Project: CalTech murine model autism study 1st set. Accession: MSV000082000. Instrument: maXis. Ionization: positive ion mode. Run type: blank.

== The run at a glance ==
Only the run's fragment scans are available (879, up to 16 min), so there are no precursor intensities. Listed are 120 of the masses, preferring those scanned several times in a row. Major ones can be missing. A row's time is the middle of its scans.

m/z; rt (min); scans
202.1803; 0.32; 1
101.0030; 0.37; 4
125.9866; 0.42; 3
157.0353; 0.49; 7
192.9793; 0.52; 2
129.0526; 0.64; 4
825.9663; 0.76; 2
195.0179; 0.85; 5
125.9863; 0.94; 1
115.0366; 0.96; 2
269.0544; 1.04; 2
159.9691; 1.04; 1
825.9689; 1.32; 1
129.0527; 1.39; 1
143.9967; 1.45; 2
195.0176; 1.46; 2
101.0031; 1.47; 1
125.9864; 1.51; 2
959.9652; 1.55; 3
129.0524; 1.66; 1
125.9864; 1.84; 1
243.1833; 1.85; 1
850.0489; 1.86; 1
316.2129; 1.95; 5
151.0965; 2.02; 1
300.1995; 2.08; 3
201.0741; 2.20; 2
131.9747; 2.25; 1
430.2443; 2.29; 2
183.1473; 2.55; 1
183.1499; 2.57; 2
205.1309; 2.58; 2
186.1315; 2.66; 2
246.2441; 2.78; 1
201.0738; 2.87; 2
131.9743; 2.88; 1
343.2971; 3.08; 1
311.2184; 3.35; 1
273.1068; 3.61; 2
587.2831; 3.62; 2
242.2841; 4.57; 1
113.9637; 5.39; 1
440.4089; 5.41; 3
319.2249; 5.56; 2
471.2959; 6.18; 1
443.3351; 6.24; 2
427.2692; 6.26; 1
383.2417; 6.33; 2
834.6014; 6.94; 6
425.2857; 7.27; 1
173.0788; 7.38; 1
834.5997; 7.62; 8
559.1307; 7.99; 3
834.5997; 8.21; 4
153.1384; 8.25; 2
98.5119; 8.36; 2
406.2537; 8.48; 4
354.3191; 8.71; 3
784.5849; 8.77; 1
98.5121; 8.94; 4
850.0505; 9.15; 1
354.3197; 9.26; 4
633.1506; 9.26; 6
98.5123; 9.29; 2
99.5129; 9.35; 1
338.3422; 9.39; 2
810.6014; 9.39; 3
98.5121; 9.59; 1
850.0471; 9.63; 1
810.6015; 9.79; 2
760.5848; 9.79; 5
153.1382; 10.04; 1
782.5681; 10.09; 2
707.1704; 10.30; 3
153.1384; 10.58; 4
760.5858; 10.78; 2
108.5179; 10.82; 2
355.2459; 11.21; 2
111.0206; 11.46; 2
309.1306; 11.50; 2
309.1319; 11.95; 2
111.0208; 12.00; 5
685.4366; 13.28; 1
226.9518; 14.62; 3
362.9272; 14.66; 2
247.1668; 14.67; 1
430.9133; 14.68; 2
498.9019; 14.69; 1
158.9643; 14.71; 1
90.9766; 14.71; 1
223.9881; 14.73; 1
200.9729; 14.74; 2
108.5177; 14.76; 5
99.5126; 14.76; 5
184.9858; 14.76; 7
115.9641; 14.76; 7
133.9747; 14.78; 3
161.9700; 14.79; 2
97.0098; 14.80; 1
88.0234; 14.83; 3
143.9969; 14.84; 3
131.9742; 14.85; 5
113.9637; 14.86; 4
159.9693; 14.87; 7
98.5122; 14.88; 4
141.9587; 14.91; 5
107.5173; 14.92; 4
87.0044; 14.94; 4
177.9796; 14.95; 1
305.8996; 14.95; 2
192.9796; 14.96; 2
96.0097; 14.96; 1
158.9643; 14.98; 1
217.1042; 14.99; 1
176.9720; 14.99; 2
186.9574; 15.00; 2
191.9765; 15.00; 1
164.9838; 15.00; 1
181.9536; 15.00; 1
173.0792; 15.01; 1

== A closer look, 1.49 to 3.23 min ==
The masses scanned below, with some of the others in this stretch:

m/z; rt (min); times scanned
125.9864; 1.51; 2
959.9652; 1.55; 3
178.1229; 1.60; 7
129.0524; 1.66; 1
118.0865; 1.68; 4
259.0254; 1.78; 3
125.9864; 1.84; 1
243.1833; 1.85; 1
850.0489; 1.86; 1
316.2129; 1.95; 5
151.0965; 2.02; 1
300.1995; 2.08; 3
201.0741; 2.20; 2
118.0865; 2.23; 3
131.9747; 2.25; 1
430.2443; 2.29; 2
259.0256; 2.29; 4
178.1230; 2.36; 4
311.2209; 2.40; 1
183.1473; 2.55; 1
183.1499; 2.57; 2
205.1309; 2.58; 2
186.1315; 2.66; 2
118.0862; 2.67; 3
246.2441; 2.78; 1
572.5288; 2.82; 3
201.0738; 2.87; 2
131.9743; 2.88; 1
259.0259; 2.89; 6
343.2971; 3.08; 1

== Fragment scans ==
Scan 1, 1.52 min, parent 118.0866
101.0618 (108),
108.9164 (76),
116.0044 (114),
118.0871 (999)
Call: Best ion formula, uncertain: C5H12NO2+.

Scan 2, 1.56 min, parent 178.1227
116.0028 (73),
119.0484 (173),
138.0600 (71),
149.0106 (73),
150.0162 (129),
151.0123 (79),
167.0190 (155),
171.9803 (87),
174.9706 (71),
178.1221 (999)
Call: Best ion formula, uncertain: C11H16NO+.

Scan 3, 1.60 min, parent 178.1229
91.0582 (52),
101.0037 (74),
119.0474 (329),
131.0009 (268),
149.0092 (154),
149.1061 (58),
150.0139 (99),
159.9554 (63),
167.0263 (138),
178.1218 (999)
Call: Ion formula C11H16NO+; adduct and structure open. A better scan would help confirm this.

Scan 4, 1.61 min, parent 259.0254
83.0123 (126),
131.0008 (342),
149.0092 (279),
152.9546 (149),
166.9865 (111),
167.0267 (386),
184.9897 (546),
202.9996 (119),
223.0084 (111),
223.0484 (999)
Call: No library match. Formula: undetermined. Precursor loses HCl to 223.0484.

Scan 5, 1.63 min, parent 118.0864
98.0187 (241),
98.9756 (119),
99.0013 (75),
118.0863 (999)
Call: Best ion formula, uncertain: C5H12NO2+.

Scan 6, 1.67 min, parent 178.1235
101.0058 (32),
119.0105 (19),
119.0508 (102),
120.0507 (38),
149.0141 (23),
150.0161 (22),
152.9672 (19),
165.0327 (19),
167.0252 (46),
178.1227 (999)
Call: Ion formula C11H16NO+; adduct and structure open. A better scan would help confirm this.

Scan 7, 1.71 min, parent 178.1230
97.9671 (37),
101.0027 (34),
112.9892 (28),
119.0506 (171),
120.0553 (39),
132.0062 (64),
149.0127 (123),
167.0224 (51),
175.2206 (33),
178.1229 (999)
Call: Best ion formula, uncertain: C11H16NO+. A better scan would help confirm this.

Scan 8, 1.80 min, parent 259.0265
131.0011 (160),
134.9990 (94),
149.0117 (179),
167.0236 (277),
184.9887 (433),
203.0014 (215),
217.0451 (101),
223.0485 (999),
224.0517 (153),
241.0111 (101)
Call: Best ion formula, uncertain: C13H8ClN2O2+. (p = 0.61).
Assigned peaks: 134.9990: C8H4Cl+; 223.0485: C13H7N2O2+ (HCl lost)

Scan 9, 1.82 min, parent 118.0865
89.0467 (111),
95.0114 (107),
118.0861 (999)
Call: Ion formula C5H12NO2+; adduct and structure open. A better scan would help confirm this. (p = 0.91)

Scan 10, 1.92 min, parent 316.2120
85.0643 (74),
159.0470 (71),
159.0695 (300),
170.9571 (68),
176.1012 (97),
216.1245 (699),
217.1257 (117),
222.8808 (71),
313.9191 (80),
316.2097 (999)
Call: Ion formula C16H30NO5+; adduct and structure open. A better scan would help confirm this.

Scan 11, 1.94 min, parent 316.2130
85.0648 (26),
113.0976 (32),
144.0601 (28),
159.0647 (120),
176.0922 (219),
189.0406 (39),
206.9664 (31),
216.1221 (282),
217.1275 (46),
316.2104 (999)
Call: Likely formula C16H29NO5 ([M+H]+, ion C16H30NO5+). (p = 0.74).
Candidates for C16H29NO5 [M+H]+, with the chance of each: COC(=O)CCC(=O)OCCN1C(C)(C)CC(O)CC1(C)C (38%); C=C(CC(=O)OC)OOCCN1C(C)(C)CC(O)CC1(C)C (8%); something else (54%)
Assigned peaks: 85.0648: C5H9O+; 159.0647: C7H11O4+; 176.0922: C7H14NO4+; 216.1221: C10H18NO4+; 316.2104: precursor

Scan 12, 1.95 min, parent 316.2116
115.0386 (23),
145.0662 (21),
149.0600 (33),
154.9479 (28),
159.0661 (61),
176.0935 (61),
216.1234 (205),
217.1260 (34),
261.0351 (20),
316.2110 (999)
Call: Best ion formula, uncertain: C16H30NO5+. (p = 0.57).
Candidates for C16H29NO5 [M+H]+, with the chance of each: COC(=O)CCC(=O)OCCN1C(C)(C)CC(O)CC1(C)C (20%); C=C(CC(=O)OC)OOCCN1C(C)(C)CC(O)CC1(C)C (19%); something else (61%)
Assigned peaks: 115.0386: C5H7O3+; 149.0600: C9H9O2+; 159.0661: C10H9NO+•; 216.1234: C10H18NO4+; 316.2110: precursor

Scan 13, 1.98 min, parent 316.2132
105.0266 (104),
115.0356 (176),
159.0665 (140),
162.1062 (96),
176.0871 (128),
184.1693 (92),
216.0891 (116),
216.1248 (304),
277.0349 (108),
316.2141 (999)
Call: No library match. Formula: undetermined. Precursor loses C5H8O4 to 184.1693.

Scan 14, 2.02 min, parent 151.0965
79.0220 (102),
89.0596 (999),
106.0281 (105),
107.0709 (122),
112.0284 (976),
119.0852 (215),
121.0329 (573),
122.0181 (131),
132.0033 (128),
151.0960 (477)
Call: Likely formula C6H14O4 ([M+H]+, ion C6H15O4+).

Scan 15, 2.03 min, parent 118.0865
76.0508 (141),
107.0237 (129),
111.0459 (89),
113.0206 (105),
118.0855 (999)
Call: Best ion formula, uncertain: C5H12NO2+.

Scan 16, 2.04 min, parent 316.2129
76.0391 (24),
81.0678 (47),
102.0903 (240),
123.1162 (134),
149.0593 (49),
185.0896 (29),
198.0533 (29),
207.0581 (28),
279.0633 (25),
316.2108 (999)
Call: Best ion formula, uncertain: C16H30NO5+. A better scan would help confirm this. (p = 0.72).
Candidates for C16H29NO5 [M+H]+, with the chance of each: COC(=O)CCC(=O)OCCN1C(C)(C)CC(O)CC1(C)C (24%); C=C(CC(=O)OC)OOCCN1C(C)(C)CC(O)CC1(C)C (9%); something else (67%)
Assigned peaks: 76.0391: C2H6NO2+; 102.0903: C5H12NO+; 123.1162: C9H15+; 149.0593: C9H9O2+; 316.2108: precursor

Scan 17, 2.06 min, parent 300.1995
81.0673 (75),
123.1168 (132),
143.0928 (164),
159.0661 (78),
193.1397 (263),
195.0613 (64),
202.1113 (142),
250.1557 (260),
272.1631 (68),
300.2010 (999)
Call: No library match. Formula: undetermined.

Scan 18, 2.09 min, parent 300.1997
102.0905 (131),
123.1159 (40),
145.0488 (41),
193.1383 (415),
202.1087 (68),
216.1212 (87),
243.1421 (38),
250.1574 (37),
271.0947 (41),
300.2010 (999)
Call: Best ion formula, uncertain: C12H30NO7+. The call may need more than this one scan.

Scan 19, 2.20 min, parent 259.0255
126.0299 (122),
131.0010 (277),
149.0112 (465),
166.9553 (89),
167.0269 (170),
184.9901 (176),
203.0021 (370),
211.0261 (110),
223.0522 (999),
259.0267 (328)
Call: Likely iron adduct ion: FeC9H15O5+. (p = 0.80)

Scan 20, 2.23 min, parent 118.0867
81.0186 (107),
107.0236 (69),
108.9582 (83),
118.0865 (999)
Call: Best ion formula, uncertain: C5H12NO2+. A better scan would help confirm this.

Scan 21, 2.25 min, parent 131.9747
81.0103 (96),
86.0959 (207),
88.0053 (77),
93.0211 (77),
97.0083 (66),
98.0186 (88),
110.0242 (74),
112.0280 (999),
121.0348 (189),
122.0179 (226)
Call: Likely iron adduct ion: FeC2H6NO2+. A better scan would help confirm this. (p = 0.93)

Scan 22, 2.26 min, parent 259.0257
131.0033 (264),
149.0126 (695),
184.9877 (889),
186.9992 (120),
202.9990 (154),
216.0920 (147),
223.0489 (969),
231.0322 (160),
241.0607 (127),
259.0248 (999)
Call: Likely iron adduct ion: FeC9H15O5+. A better scan would help confirm this. (p = 0.78)

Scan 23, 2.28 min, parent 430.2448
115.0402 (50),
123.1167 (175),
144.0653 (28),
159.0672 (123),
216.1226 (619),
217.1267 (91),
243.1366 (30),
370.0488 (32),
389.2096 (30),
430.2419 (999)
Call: Likely COC(=O)CCC(=O)OCCN1C(C)(C)CC(OC(=O)CCC(=O)OC)CC1(C)C (C21H35NO8, [M+H]+). (p = 0.74).
Candidates for C21H35NO8 [M+H]+, with the chance of each: COC(=O)CCC(=O)OCCN1C(C)(C)CC(OC(=O)CCC(=O)OC)CC1(C)C (74%); something else (26%)
Assigned peaks: 123.1167: C9H15+; 144.0653: C6H10NO3+; 159.0672: C10H9NO+•; 216.1226: C10H18NO4+; 430.2419: precursor

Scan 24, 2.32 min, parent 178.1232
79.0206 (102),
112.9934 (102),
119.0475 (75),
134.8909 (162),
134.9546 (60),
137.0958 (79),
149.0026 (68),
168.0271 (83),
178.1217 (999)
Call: Best ion formula, uncertain: C11H16NO+. A better scan would help confirm this.

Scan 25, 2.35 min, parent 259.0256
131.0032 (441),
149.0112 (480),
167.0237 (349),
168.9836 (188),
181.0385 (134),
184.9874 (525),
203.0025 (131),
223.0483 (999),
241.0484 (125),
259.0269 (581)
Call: Likely iron adduct ion: FeC9H15O5+. A better scan would help confirm this. (p = 0.77)

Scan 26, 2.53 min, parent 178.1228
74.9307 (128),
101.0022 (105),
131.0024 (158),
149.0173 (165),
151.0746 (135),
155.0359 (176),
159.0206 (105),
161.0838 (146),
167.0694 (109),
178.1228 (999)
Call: Ion formula C11H16NO+; adduct and structure open. A better scan would help confirm this.

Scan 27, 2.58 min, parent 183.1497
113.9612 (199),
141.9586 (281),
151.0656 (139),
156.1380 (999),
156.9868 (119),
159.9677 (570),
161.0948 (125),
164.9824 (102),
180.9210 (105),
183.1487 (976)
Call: Ion formula C10H19N2O+; adduct and structure open. A better scan would help confirm this.

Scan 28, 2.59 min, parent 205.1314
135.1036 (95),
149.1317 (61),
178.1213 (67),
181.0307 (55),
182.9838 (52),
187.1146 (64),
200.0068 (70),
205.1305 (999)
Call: Ion formula C10H18N2NaO+; adduct and structure open. This ion alone may not settle the call.

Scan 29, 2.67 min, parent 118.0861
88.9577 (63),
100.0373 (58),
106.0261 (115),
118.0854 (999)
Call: Best ion formula, uncertain: C5H12NO2+.

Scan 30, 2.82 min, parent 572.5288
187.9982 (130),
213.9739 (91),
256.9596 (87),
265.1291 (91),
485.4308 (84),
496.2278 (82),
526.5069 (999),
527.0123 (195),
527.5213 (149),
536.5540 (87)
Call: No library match. Formula: undetermined.

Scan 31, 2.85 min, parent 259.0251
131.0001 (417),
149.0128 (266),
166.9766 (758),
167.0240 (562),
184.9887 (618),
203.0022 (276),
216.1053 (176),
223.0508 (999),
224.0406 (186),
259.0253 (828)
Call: Reads as metal adduct ion. (p = 0.63)

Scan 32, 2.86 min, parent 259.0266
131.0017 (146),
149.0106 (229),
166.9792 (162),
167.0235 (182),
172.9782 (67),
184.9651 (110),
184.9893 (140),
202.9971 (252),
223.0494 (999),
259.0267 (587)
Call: Likely iron adduct ion: FeC9H15O5+. (p = 0.80)

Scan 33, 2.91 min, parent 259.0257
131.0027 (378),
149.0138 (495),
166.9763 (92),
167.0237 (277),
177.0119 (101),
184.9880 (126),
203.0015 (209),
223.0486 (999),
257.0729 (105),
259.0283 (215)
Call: Reads as metal adduct ion. (p = 0.63)

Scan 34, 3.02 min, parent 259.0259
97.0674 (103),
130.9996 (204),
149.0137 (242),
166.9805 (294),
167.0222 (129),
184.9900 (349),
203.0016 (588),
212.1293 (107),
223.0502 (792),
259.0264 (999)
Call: Likely iron adduct ion: FeC9H15O5+. A better scan would help confirm this. (p = 0.76)

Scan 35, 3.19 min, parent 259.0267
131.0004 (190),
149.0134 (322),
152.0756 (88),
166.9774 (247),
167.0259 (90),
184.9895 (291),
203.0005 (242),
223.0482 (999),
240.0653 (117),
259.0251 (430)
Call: Likely iron adduct ion: FeC9H15O5+. (p = 0.80)

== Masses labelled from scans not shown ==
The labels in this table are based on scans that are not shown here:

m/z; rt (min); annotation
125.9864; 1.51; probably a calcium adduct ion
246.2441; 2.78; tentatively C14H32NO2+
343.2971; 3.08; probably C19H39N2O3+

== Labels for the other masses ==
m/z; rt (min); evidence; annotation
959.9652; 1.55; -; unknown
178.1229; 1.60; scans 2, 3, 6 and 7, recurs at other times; tentatively C11H16NO+ (perhaps background, or a peak's tail)
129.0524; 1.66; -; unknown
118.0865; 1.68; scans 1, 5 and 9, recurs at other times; tentatively C5H12NO2+ (perhaps background, or a peak's tail)
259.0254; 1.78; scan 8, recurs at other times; tentatively C13H8ClN2O2+ (perhaps background, or a peak's tail)
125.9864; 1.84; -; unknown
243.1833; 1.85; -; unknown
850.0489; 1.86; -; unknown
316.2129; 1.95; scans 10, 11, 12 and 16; probably C16H29NO5 [M+H]+
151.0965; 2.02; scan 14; probably C6H14O4 [M+H]+
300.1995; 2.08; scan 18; tentatively C12H30NO7+
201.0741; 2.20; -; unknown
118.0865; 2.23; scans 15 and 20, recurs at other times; tentatively C5H12NO2+ (perhaps background, or a peak's tail)
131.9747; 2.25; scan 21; probably an iron adduct ion
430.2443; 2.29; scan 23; likely COC(=O)CCC(=O)OCCN1C(C)(C)CC(OC(=O)CCC(=O)OC)CC1(C)C, C21H35NO8 [M+H]+, usually a lab contaminant
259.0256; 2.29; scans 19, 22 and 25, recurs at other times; probably an iron adduct ion (perhaps background, or a peak's tail)
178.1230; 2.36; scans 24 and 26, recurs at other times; tentatively C11H16NO+ (perhaps background, or a peak's tail)
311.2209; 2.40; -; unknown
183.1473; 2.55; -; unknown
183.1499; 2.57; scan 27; probably C10H19N2O+
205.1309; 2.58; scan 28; probably C10H18N2NaO+
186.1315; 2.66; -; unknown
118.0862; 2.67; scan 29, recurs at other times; tentatively C5H12NO2+ (perhaps background, or a peak's tail)
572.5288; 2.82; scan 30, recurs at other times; unknown (perhaps background, or a peak's tail)
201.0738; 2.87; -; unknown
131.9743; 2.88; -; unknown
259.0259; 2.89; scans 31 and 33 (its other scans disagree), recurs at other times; probably a metal adduct ion (perhaps background, or a peak's tail)